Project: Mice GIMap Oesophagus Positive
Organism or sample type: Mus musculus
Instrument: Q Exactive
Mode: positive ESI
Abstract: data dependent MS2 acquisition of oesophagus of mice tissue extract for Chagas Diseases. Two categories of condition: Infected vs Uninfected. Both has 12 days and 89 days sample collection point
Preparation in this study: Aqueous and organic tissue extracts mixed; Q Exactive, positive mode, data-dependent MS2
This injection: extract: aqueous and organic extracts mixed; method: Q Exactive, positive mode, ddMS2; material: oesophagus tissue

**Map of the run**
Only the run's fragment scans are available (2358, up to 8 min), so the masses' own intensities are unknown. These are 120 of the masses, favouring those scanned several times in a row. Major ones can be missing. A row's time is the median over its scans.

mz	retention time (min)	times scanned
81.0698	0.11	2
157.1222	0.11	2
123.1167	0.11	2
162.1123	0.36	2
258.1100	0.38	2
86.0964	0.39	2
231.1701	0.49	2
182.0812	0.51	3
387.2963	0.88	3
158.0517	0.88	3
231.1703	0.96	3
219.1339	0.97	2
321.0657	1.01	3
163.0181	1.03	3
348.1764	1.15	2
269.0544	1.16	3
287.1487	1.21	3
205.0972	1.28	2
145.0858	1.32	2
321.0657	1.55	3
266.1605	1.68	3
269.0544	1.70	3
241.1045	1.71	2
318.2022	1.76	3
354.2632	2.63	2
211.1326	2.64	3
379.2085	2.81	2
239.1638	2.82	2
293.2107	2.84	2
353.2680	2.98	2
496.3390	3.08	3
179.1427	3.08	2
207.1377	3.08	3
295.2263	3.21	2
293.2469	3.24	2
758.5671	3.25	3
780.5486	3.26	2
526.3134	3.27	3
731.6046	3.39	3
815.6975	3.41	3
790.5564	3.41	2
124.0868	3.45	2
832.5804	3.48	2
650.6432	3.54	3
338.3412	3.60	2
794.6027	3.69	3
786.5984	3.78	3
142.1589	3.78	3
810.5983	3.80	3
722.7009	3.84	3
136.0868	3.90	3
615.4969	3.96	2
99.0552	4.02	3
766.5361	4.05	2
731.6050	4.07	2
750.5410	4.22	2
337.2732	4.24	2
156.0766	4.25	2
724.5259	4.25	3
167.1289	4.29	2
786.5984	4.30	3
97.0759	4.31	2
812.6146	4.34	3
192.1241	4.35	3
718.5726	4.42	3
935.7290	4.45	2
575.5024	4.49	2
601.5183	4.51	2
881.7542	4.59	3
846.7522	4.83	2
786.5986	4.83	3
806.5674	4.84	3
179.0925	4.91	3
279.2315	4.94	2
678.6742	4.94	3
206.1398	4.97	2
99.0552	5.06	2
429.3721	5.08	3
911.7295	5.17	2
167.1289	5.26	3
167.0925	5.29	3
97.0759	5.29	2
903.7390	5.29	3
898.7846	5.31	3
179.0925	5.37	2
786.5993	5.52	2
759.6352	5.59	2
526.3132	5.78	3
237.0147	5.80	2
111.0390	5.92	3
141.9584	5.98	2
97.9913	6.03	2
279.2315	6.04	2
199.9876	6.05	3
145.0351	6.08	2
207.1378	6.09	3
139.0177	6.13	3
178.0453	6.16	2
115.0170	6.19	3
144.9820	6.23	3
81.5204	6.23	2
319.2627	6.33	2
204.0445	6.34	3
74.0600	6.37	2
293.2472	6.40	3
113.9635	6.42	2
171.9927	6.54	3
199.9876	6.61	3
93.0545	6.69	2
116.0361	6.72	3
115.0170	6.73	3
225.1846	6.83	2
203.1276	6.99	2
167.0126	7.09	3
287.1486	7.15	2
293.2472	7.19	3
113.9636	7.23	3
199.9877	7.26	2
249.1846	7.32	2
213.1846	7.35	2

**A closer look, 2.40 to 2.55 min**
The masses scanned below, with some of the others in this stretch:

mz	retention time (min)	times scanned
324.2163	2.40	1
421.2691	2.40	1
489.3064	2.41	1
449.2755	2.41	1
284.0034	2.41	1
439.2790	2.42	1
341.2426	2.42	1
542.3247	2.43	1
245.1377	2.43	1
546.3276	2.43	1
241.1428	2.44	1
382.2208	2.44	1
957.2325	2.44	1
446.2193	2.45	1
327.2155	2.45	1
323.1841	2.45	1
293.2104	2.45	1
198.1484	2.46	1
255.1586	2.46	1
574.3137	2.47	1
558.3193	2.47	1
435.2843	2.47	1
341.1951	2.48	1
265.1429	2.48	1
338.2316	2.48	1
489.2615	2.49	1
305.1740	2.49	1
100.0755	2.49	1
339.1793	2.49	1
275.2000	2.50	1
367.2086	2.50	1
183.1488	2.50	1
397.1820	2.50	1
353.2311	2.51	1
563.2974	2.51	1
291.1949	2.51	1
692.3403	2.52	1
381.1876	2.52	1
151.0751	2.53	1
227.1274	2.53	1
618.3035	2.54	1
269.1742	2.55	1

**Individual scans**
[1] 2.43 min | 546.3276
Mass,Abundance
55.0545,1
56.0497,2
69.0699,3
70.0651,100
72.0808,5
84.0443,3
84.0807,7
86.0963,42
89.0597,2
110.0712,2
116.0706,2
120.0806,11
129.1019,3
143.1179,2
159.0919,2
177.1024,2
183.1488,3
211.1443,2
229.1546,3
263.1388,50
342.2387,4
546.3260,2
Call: Ion C28H44N5O6+, likely [M+H]+ of C28H43N5O6; structure open. Likely class: Polypeptides.
Assigned peaks: 70.0651 = C4H8N+; 72.0808 = C4H10N+; 84.0807 = C5H10N+; 86.0963 = C5H12N+; 120.0806 = C8H10N+; 263.1388 = C14H19N2O3+; 546.3260 = C28H44N5O6+ (precursor)

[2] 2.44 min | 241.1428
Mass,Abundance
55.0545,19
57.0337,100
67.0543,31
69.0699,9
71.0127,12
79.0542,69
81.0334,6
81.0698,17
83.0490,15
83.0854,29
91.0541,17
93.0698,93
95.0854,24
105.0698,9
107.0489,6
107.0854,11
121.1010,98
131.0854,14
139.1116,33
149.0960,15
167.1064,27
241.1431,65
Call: Ion formula C13H21O4+; adduct and structure open.
Assigned peaks: 55.0545 = C4H7+; 57.0337 = C3H5O+; 67.0543 = C5H7+; 69.0699 = C5H9+; 71.0127 = C3H3O2+; 79.0542 = C6H7+; 81.0334 = C5H5O+; 81.0698 = C6H9+; 83.0490 = C5H7O+; 83.0854 = C6H11+; 91.0541 = C7H7+; 93.0698 = C7H9+; 95.0854 = C7H11+; 105.0698 = C8H9+; 107.0489 = C7H7O+; 107.0854 = C8H11+; 131.0854 = C10H11+; 139.1116 = C9H15O+; 149.0960 = C10H13O+ loss of C3H8O3; 167.1064 = C10H15O2+ loss of C3H6O2; 241.1431 = C13H21O4+ (precursor)

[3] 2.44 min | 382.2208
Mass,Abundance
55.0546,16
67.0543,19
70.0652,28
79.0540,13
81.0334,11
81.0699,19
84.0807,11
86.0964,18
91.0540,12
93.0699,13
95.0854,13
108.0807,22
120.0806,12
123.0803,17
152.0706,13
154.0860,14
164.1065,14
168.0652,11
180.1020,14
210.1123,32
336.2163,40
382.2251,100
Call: Neutral losses: CH2O2 to 336.2163. Ranked ion formulas (unconfirmed): C20H32NO6+, score 0.88. If C20H32NO6+: assigned product ions: 336.2163 C19H30NO4+, 210.1123 C11H16NO3+, 180.1020 C10H14NO2+, 168.0652 C8H10NO3+, 164.1065 C10H14NO+, 154.0860 C8H12NO2+, 152.0706 C8H10NO2+, 123.0803 C8H11O+, 120.0806 C8H10N+, 108.0807 C7H10N+, 95.0854 C7H11+, 93.0699 C7H9+, 91.0540 C7H7+, 86.0964 C5H12N+, 84.0807 C5H10N+, 81.0699 C6H9+, 81.0334 C5H5O+, 79.0540 C6H7+, 70.0652 C4H8N+, 67.0543 C5H7+, 55.0546 C4H7+.

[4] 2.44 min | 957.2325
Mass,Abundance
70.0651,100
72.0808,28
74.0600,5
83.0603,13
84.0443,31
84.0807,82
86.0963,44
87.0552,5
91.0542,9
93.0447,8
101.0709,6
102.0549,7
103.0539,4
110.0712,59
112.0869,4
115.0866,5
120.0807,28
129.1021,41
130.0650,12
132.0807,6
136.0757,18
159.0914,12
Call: By mass alone: 159.0914 C10H11N2+, 136.0757 C8H10NO+, 132.0807 C9H10N+, 130.0650 C9H8N+, 129.1021 C6H13N2O+, 120.0807 C8H10N+, 110.0712 C5H8N3+, 102.0549 C4H8NO2+, 101.0709 C4H9N2O+, 93.0447 C5H5N2+, 91.0542 C7H7+, 86.0963 C5H12N+, 84.0807 C5H10N+, 84.0443 C4H6NO+, 83.0603 C4H7N2+, 74.0600 C3H8NO+, 72.0808 C4H10N+, 70.0651 C4H8N+. Often a marker: 136.0757 (tyrosine immonium), 120.0807 (phenylalanine immonium), 110.0712 (histidine immonium); isomers are possible.

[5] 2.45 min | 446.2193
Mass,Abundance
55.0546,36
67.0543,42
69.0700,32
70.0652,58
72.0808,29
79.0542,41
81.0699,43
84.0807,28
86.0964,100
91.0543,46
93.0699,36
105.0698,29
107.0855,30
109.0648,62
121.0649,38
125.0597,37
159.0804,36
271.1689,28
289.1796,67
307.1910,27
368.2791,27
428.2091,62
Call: Neutral losses: H2O to 428.2091. Ranked ion formulas (unconfirmed): C21H36NO7S+, score 0.55. If C21H36NO7S+: assigned product ions: 428.2091 C21H34NO6S+, 307.1910 C18H27O4+, 289.1796 C18H25O3+, 271.1689 C18H23O2+, 159.0804 C11H11O+, 125.0597 C7H9O2+, 121.0649 C8H9O+, 109.0648 C7H9O+, 107.0855 C8H11+, 105.0698 C8H9+, 93.0699 C7H9+, 91.0543 C7H7+, 86.0964 C5H12N+, 84.0807 C5H10N+, 81.0699 C6H9+, 79.0542 C6H7+, 72.0808 C4H10N+, 70.0652 C4H8N+, 69.0700 C5H9+, 67.0543 C5H7+, 55.0546 C4H7+.

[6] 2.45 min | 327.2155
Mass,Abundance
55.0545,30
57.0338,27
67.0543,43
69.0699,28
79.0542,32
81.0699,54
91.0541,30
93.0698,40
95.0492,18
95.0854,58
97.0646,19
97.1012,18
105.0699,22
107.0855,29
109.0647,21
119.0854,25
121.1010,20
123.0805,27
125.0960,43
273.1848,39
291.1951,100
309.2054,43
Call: Formula only (level 4): ion C18H31O5+; adduct uncertain.
Assigned peaks: 55.0545 = C4H7+; 57.0338 = C3H5O+; 67.0543 = C5H7+; 69.0699 = C5H9+; 79.0542 = C6H7+; 81.0699 = C6H9+; 91.0541 = C7H7+; 93.0698 = C7H9+; 95.0492 = C6H7O+; 95.0854 = C7H11+; 97.0646 = C6H9O+; 97.1012 = C7H13+; 105.0699 = C8H9+; 107.0855 = C8H11+; 109.0647 = C7H9O+; 119.0854 = C9H11+; 123.0805 = C8H11O+; 125.0960 = C8H13O+; 273.1848 = C18H25O2+ loss of 3 H2O; 291.1951 = C18H27O3+ loss of 2 H2O; 309.2054 = C18H29O4+ loss of H2O

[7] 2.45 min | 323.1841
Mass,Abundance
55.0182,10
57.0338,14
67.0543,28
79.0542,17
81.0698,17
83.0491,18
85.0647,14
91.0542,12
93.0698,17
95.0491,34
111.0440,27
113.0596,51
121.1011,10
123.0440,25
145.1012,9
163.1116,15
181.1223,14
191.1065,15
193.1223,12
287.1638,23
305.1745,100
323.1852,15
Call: Tentative composition C18H27O5+.
Assigned peaks: 55.0182 = C3H3O+; 57.0338 = C3H5O+; 67.0543 = C5H7+; 79.0542 = C6H7+; 81.0698 = C6H9+; 83.0491 = C5H7O+; 85.0647 = C5H9O+; 91.0542 = C7H7+; 93.0698 = C7H9+; 95.0491 = C6H7O+; 111.0440 = C6H7O2+; 113.0596 = C6H9O2+; 123.0440 = C7H7O2+; 145.1012 = C11H13+; 163.1116 = C11H15O+; 181.1223 = C11H17O2+; 191.1065 = C12H15O2+; 193.1223 = C12H17O2+; 287.1638 = C18H23O3+ loss of 2 H2O; 305.1745 = C18H25O4+ loss of H2O; 323.1852 = C18H27O5+ (precursor)

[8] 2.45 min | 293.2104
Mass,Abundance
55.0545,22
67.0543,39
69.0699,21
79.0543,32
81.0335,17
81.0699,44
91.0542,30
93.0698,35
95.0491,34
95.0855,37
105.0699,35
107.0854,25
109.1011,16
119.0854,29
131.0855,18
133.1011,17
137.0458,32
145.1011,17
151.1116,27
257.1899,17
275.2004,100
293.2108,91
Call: Precursor ion composition C18H29O3+; no structure assigned.
Assigned peaks: 55.0545 = C4H7+; 67.0543 = C5H7+; 69.0699 = C5H9+; 79.0543 = C6H7+; 81.0335 = C5H5O+; 81.0699 = C6H9+; 91.0542 = C7H7+; 93.0698 = C7H9+; 95.0491 = C6H7O+; 95.0855 = C7H11+; 105.0699 = C8H9+; 107.0854 = C8H11+; 109.1011 = C8H13+; 119.0854 = C9H11+; 131.0855 = C10H11+; 133.1011 = C10H13+; 145.1011 = C11H13+; 151.1116 = C10H15O+; 257.1899 = C18H25O+ loss of 2 H2O; 275.2004 = C18H27O2+ loss of H2O; 293.2108 = C18H29O3+ (precursor)

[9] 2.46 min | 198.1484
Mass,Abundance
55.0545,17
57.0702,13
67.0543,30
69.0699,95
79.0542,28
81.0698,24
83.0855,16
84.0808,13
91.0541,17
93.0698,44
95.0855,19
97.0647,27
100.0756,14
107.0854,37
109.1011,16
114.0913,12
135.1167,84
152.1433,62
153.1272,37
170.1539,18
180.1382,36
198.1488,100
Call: Ion formula C11H20NO2+; adduct and structure open.
Assigned peaks: 55.0545 = C4H7+; 57.0702 = C4H9+; 67.0543 = C5H7+; 69.0699 = C5H9+; 79.0542 = C6H7+; 81.0698 = C6H9+; 83.0855 = C6H11+; 84.0808 = C5H10N+; 91.0541 = C7H7+; 93.0698 = C7H9+; 95.0855 = C7H11+; 97.0647 = C6H9O+; 100.0756 = C5H10NO+ loss of C6H10O; 107.0854 = C8H11+ loss of C3H9NO2; 109.1011 = C8H13+ loss of C3H7NO2; 114.0913 = C6H12NO+ loss of C5H8O; 135.1167 = C10H15+ loss of CH5NO2; 152.1433 = C10H18N+ loss of CH2O2; 153.1272 = C10H17O+ loss of CH3NO; 170.1539 = C10H20NO+ loss of CO; 180.1382 = C11H18NO+ loss of H2O; 198.1488 = C11H20NO2+ (precursor)

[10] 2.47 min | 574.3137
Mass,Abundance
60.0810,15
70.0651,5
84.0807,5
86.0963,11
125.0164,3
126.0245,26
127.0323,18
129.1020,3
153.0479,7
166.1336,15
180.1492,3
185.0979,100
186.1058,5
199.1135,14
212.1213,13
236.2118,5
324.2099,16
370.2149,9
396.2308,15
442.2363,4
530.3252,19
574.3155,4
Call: Tentative composition C28H49NO9P+. Another ion of the same compound would help confirm this.

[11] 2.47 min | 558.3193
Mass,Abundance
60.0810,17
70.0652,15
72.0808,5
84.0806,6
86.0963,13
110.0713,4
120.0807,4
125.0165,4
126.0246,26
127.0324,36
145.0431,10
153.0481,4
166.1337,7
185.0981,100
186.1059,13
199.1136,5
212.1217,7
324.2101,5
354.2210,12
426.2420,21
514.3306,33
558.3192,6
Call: Neutral losses: CO2 to 514.3306. By mass alone: 166.1337 C9H16N3+, 86.0963 C5H12N+, 84.0806 C5H10N+, 70.0652 C4H8N+, 60.0810 C3H10N+.

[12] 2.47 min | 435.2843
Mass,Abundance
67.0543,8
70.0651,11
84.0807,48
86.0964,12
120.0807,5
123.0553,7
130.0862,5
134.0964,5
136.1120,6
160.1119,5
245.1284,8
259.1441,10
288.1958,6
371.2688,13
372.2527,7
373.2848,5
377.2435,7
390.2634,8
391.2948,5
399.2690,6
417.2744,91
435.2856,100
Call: Ion formula C24H39N2O5+; adduct and structure open.
Assigned peaks: 67.0543 = C5H7+; 70.0651 = C4H8N+; 84.0807 = C5H10N+; 86.0964 = C5H12N+; 120.0807 = C8H10N+; 123.0553 = C6H7N2O+; 130.0862 = C6H12NO2+; 134.0964 = C9H12N+; 136.1120 = C9H14N+; 160.1119 = C11H14N+; 245.1284 = C14H17N2O2+; 259.1441 = C15H19N2O2+; 288.1958 = C18H26NO2+; 371.2688 = C23H35N2O2+ loss of CH2O2 + H2O; 372.2527 = C23H34NO3+ loss of CH5NO2; 373.2848 = C23H37N2O2+ loss of CH2O3; 377.2435 = C21H33N2O4+ loss of C3H6O; 390.2634 = C23H36NO4+ loss of CH3NO; 391.2948 = C23H39N2O3+ loss of CO2; 417.2744 = C24H37N2O4+ loss of H2O; 435.2856 = C24H39N2O5+ (precursor)

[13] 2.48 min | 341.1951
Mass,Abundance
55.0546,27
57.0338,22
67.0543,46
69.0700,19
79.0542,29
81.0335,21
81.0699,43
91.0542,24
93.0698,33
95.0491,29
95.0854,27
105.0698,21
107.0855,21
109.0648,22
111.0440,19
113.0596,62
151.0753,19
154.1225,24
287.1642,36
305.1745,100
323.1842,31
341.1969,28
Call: Ion formula C18H29O6+; adduct and structure open.
Assigned peaks: 55.0546 = C4H7+; 57.0338 = C3H5O+; 67.0543 = C5H7+; 69.0700 = C5H9+; 79.0542 = C6H7+; 81.0335 = C5H5O+; 81.0699 = C6H9+; 91.0542 = C7H7+; 93.0698 = C7H9+; 95.0491 = C6H7O+; 95.0854 = C7H11+; 105.0698 = C8H9+; 107.0855 = C8H11+; 109.0648 = C7H9O+; 111.0440 = C6H7O2+; 113.0596 = C6H9O2+; 151.0753 = C9H11O2+; 287.1642 = C18H23O3+ loss of 3 H2O; 305.1745 = C18H25O4+ loss of 2 H2O; 323.1842 = C18H27O5+ loss of H2O; 341.1969 = C18H29O6+ (precursor)

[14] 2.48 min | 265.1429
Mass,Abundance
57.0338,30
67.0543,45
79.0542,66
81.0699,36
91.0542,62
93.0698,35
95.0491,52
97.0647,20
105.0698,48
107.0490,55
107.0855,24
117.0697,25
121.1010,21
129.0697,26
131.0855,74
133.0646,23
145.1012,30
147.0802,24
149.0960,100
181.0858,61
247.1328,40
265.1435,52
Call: The ion is best explained as C15H21O4+.
Assigned peaks: 57.0338 = C3H5O+; 67.0543 = C5H7+; 79.0542 = C6H7+; 81.0699 = C6H9+; 91.0542 = C7H7+; 93.0698 = C7H9+; 95.0491 = C6H7O+; 97.0647 = C6H9O+; 105.0698 = C8H9+; 107.0490 = C7H7O+; 107.0855 = C8H11+; 117.0697 = C9H9+; 129.0697 = C10H9+; 131.0855 = C10H11+; 133.0646 = C9H9O+; 145.1012 = C11H13+; 147.0802 = C10H11O+; 149.0960 = C10H13O+; 181.0858 = C10H13O3+ loss of C5H8O; 247.1328 = C15H19O3+ loss of H2O; 265.1435 = C15H21O4+ (precursor)

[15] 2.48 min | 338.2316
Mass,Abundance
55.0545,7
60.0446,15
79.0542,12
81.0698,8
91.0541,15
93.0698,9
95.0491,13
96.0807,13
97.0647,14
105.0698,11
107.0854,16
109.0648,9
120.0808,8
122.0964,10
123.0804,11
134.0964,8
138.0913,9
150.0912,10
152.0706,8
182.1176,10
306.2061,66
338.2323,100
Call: Tentative composition C19H32NO4+.
Assigned peaks: 55.0545 = C4H7+; 60.0446 = C2H6NO+; 79.0542 = C6H7+; 81.0698 = C6H9+; 91.0541 = C7H7+; 93.0698 = C7H9+; 95.0491 = C6H7O+; 96.0807 = C6H10N+; 97.0647 = C6H9O+; 105.0698 = C8H9+; 107.0854 = C8H11+; 109.0648 = C7H9O+; 120.0808 = C8H10N+; 122.0964 = C8H12N+; 123.0804 = C8H11O+; 134.0964 = C9H12N+; 138.0913 = C8H12NO+; 150.0912 = C9H12NO+; 152.0706 = C8H10NO2+; 182.1176 = C10H16NO2+; 306.2061 = C18H28NO3+ loss of CH4O; 338.2323 = C19H32NO4+ (precursor)

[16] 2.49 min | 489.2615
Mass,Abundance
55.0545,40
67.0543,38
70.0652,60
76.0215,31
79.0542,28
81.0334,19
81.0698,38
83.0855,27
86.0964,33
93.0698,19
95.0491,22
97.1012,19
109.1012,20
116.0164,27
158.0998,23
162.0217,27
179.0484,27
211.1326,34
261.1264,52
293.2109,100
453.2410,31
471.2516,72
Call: Neutral losses: H2O to 471.2516, 2 H2O to 453.2410. Ranked ion formulas (unconfirmed): C23H41N2O7S+, score 0.64. The first would be C23H40N2O7S as [M+H]+. If C23H41N2O7S+: fragment formulas: 471.2516 C23H39N2O6S+, 453.2410 C23H37N2O5S+, 293.2109 C18H29O3+, 211.1326 C12H19O3+, 162.0217 C5H8NO3S+, 158.0998 C8H16NS+, 116.0164 C4H6NOS+, 109.1012 C8H13+, 97.1012 C7H13+, 95.0491 C6H7O+, 93.0698 C7H9+, 86.0964 C5H12N+, 83.0855 C6H11+, 81.0698 C6H9+, 81.0334 C5H5O+, 79.0542 C6H7+, 76.0215 C2H6NS+, 70.0652 C4H8N+, 67.0543 C5H7+, 55.0545 C4H7+.

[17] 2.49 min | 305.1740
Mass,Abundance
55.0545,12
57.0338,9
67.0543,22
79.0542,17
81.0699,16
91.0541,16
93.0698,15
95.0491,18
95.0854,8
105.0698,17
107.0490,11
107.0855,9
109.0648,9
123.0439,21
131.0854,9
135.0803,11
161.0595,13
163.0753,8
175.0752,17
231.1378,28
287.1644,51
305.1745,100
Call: Ion formula C18H25O4+; adduct and structure open.
Assigned peaks: 55.0545 = C4H7+; 57.0338 = C3H5O+; 67.0543 = C5H7+; 79.0542 = C6H7+; 81.0699 = C6H9+; 91.0541 = C7H7+; 93.0698 = C7H9+; 95.0491 = C6H7O+; 95.0854 = C7H11+; 105.0698 = C8H9+; 107.0490 = C7H7O+; 107.0855 = C8H11+; 109.0648 = C7H9O+; 123.0439 = C7H7O2+; 131.0854 = C10H11+; 135.0803 = C9H11O+; 161.0595 = C10H9O2+; 163.0753 = C10H11O2+; 175.0752 = C11H11O2+; 231.1378 = C15H19O2+ loss of C3H6O2; 287.1644 = C18H23O3+ loss of H2O; 305.1745 = C18H25O4+ (precursor)

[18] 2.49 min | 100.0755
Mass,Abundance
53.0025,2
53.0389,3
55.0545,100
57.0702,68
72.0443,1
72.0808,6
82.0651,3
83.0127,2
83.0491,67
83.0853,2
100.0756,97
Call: Ion formula C5H10NO+; adduct and structure open.
Assigned peaks: 55.0545 = C4H7+ loss of CH3NO; 57.0702 = C4H9+ loss of HNCO; 72.0808 = C4H10N+ loss of CO; 83.0491 = C5H7O+ loss of NH3; 100.0756 = C5H10NO+ (precursor)

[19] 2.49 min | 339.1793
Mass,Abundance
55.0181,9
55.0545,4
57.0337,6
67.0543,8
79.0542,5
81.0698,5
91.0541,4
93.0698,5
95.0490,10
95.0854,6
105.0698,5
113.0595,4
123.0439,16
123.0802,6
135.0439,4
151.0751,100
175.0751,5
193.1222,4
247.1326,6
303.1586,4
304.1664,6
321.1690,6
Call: Ion formula C18H27O6+; adduct and structure open. This scan alone may not settle the call.
Assigned peaks: 55.0181 = C3H3O+; 55.0545 = C4H7+; 57.0337 = C3H5O+; 67.0543 = C5H7+; 79.0542 = C6H7+; 81.0698 = C6H9+; 91.0541 = C7H7+; 93.0698 = C7H9+; 95.0490 = C6H7O+; 95.0854 = C7H11+; 105.0698 = C8H9+; 113.0595 = C6H9O2+; 123.0439 = C7H7O2+; 123.0802 = C8H11O+; 135.0439 = C8H7O2+; 151.0751 = C9H11O2+; 175.0751 = C11H11O2+; 193.1222 = C12H17O2+; 247.1326 = C15H19O3+ loss of C3H8O3; 321.1690 = C18H25O5+ loss of H2O

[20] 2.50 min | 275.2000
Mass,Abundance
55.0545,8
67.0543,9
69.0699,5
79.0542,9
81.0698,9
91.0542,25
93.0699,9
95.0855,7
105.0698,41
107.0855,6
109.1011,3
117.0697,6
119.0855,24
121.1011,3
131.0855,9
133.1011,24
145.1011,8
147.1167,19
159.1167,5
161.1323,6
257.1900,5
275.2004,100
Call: Ion formula C18H27O2+; adduct and structure open. Likely class: Fatty Acyls.
Assigned peaks: 55.0545 = C4H7+; 67.0543 = C5H7+; 69.0699 = C5H9+; 79.0542 = C6H7+; 81.0698 = C6H9+; 91.0542 = C7H7+; 93.0699 = C7H9+; 95.0855 = C7H11+; 105.0698 = C8H9+; 107.0855 = C8H11+; 109.1011 = C8H13+; 117.0697 = C9H9+; 119.0855 = C9H11+; 131.0855 = C10H11+; 133.1011 = C10H13+; 145.1011 = C11H13+; 147.1167 = C11H15+; 159.1167 = C12H15+; 161.1323 = C12H17+; 257.1900 = C18H25O+ loss of H2O; 275.2004 = C18H27O2+ (precursor)

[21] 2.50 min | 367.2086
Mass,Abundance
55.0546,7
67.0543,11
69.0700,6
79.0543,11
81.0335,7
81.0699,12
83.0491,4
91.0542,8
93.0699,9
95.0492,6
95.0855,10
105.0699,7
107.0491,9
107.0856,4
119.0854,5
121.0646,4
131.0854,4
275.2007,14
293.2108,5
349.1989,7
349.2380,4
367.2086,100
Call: Ion C18H32NaO6+, likely [M+Na]+ of C18H32O6; structure open.
Assigned peaks: 55.0546 = C4H7+; 67.0543 = C5H7+; 69.0700 = C5H9+; 79.0543 = C6H7+; 81.0335 = C5H5O+; 81.0699 = C6H9+; 83.0491 = C5H7O+; 91.0542 = C7H7+; 93.0699 = C7H9+; 95.0492 = C6H7O+; 95.0855 = C7H11+; 105.0699 = C8H9+; 107.0491 = C7H7O+; 107.0856 = C8H11+; 119.0854 = C9H11+; 121.0646 = C8H9O+; 131.0854 = C10H11+; 275.2007 = C18H27O2+; 293.2108 = C18H29O3+; 349.1989 = C18H30NaO5+ loss of H2O; 367.2086 = C18H32NaO6+ (precursor)

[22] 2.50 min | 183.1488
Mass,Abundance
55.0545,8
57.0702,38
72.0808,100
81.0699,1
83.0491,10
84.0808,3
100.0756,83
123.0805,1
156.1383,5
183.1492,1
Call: Ion formula C10H19N2O+; adduct and structure open.
Assigned peaks: 55.0545 = C4H7+; 57.0702 = C4H9+; 72.0808 = C4H10N+; 83.0491 = C5H7O+; 100.0756 = C5H10NO+ loss of C5H9N; 156.1383 = C9H18NO+ loss of HCN; 183.1492 = C10H19N2O+ (precursor)

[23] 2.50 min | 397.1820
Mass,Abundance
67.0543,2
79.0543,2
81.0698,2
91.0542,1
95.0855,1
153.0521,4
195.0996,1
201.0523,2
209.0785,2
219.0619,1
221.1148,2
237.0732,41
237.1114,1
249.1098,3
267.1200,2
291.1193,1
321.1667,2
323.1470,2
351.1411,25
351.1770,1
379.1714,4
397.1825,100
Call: Tentative composition C18H30NaO8+.
Assigned peaks: 67.0543 = C5H7+; 79.0543 = C6H7+; 81.0698 = C6H9+; 153.0521 = C6H10NaO3+; 221.1148 = C11H18NaO3+; 237.0732 = C10H14NaO5+; 249.1098 = C12H18NaO4+; 267.1200 = C12H20NaO5+; 321.1667 = C16H26NaO5+ loss of C2H4O3; 323.1470 = C15H24NaO6+ loss of C3H6O2; 351.1411 = C16H24NaO7+ loss of C2H6O; 379.1714 = C18H28NaO7+ loss of H2O; 397.1825 = C18H30NaO8+ (precursor)

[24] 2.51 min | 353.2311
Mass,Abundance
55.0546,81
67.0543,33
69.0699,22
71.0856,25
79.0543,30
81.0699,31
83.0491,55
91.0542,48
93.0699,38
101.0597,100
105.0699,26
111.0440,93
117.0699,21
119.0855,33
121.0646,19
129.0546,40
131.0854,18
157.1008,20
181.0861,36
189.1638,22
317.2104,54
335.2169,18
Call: Ion formula C20H33O5+; adduct and structure open.
Assigned peaks: 55.0546 = C4H7+; 67.0543 = C5H7+; 69.0699 = C5H9+; 71.0856 = C5H11+; 79.0543 = C6H7+; 81.0699 = C6H9+; 83.0491 = C5H7O+; 91.0542 = C7H7+; 93.0699 = C7H9+; 101.0597 = C5H9O2+; 105.0699 = C8H9+; 111.0440 = C6H7O2+; 117.0699 = C9H9+; 119.0855 = C9H11+; 121.0646 = C8H9O+; 129.0546 = C6H9O3+; 131.0854 = C10H11+; 157.1008 = C12H13+; 181.0861 = C10H13O3+; 189.1638 = C14H21+; 317.2104 = C20H29O3+ loss of 2 H2O

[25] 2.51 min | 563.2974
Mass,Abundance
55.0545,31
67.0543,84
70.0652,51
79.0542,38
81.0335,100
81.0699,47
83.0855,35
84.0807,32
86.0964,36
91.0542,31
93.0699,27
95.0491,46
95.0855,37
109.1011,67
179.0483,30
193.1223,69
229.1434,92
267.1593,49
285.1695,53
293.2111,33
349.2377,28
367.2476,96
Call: By mass alone: 109.1011 C8H13+, 95.0855 C7H11+, 95.0491 C6H7O+, 93.0699 C7H9+, 91.0542 C7H7+, 86.0964 C5H12N+, 84.0807 C5H10N+, 83.0855 C6H11+, 81.0699 C6H9+, 81.0335 C5H5O+, 79.0542 C6H7+, 70.0652 C4H8N+, 67.0543 C5H7+, 55.0545 C4H7+. Often a marker: 91.0542 (benzyl or tropylium), 86.0964 (leucine or isoleucine immonium), 84.0807 (lysine or pipecolate immonium); isomers are possible. Ranked ion formulas (unconfirmed): C29H43N2O9+, score 0.21.

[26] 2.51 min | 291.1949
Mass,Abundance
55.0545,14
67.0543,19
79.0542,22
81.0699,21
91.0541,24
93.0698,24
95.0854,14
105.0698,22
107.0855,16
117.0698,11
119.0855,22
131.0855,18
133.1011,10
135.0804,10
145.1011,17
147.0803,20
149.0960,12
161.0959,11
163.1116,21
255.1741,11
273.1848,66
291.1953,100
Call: Ion formula C18H27O3+; adduct and structure open.
Assigned peaks: 55.0545 = C4H7+; 67.0543 = C5H7+; 79.0542 = C6H7+; 81.0699 = C6H9+; 91.0541 = C7H7+; 93.0698 = C7H9+; 95.0854 = C7H11+; 105.0698 = C8H9+; 107.0855 = C8H11+; 117.0698 = C9H9+; 119.0855 = C9H11+; 131.0855 = C10H11+; 133.1011 = C10H13+; 135.0804 = C9H11O+; 145.1011 = C11H13+; 147.0803 = C10H11O+; 149.0960 = C10H13O+; 161.0959 = C11H13O+; 163.1116 = C11H15O+; 255.1741 = C18H23O+ loss of 2 H2O; 273.1848 = C18H25O2+ loss of H2O; 291.1953 = C18H27O3+ (precursor)

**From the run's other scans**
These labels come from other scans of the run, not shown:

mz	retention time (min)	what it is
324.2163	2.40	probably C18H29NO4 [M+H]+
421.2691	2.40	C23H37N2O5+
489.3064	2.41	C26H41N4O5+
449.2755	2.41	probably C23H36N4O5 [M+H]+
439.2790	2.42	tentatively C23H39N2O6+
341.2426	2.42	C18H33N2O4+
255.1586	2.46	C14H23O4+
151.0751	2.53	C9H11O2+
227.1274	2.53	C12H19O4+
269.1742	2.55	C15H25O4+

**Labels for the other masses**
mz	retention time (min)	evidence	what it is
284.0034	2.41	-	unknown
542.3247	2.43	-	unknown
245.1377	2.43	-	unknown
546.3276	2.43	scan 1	probably C28H43N5O6 [M+H]+
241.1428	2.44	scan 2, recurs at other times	C13H21O4+ (perhaps background, or a peak's tail)
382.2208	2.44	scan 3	unknown
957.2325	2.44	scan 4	unknown
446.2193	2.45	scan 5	unknown
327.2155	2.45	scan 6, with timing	probably [M+H-H2O]+ of the molecule that gives 367.2086 (C18H32O6)
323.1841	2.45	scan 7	tentatively C18H27O5+
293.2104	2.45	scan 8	C18H29O3+
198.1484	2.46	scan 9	C11H20NO2+
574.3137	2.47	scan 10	tentatively C28H49NO9P+
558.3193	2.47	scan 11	unknown
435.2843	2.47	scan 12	C24H39N2O5+
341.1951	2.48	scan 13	C18H29O6+
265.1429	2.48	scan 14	C15H21O4+
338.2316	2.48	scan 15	tentatively C19H32NO4+
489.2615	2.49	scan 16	unknown
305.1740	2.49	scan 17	C18H25O4+
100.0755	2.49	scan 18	C5H10NO+
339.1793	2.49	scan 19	probably C18H27O6+
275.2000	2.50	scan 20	C18H27O2+
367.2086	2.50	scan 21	probably C18H32O6 [M+Na]+
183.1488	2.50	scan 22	C10H19N2O+
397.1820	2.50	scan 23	tentatively C18H30NaO8+
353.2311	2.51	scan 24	C20H33O5+
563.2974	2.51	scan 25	unknown
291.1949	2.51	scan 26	C18H27O3+
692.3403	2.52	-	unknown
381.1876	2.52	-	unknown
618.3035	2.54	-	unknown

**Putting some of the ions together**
- At 2.50 min, 2 masses probably come from one molecule, C18H32O6: 367.2086 [M+Na]+ and 327.2155 [M+H-H2O]+.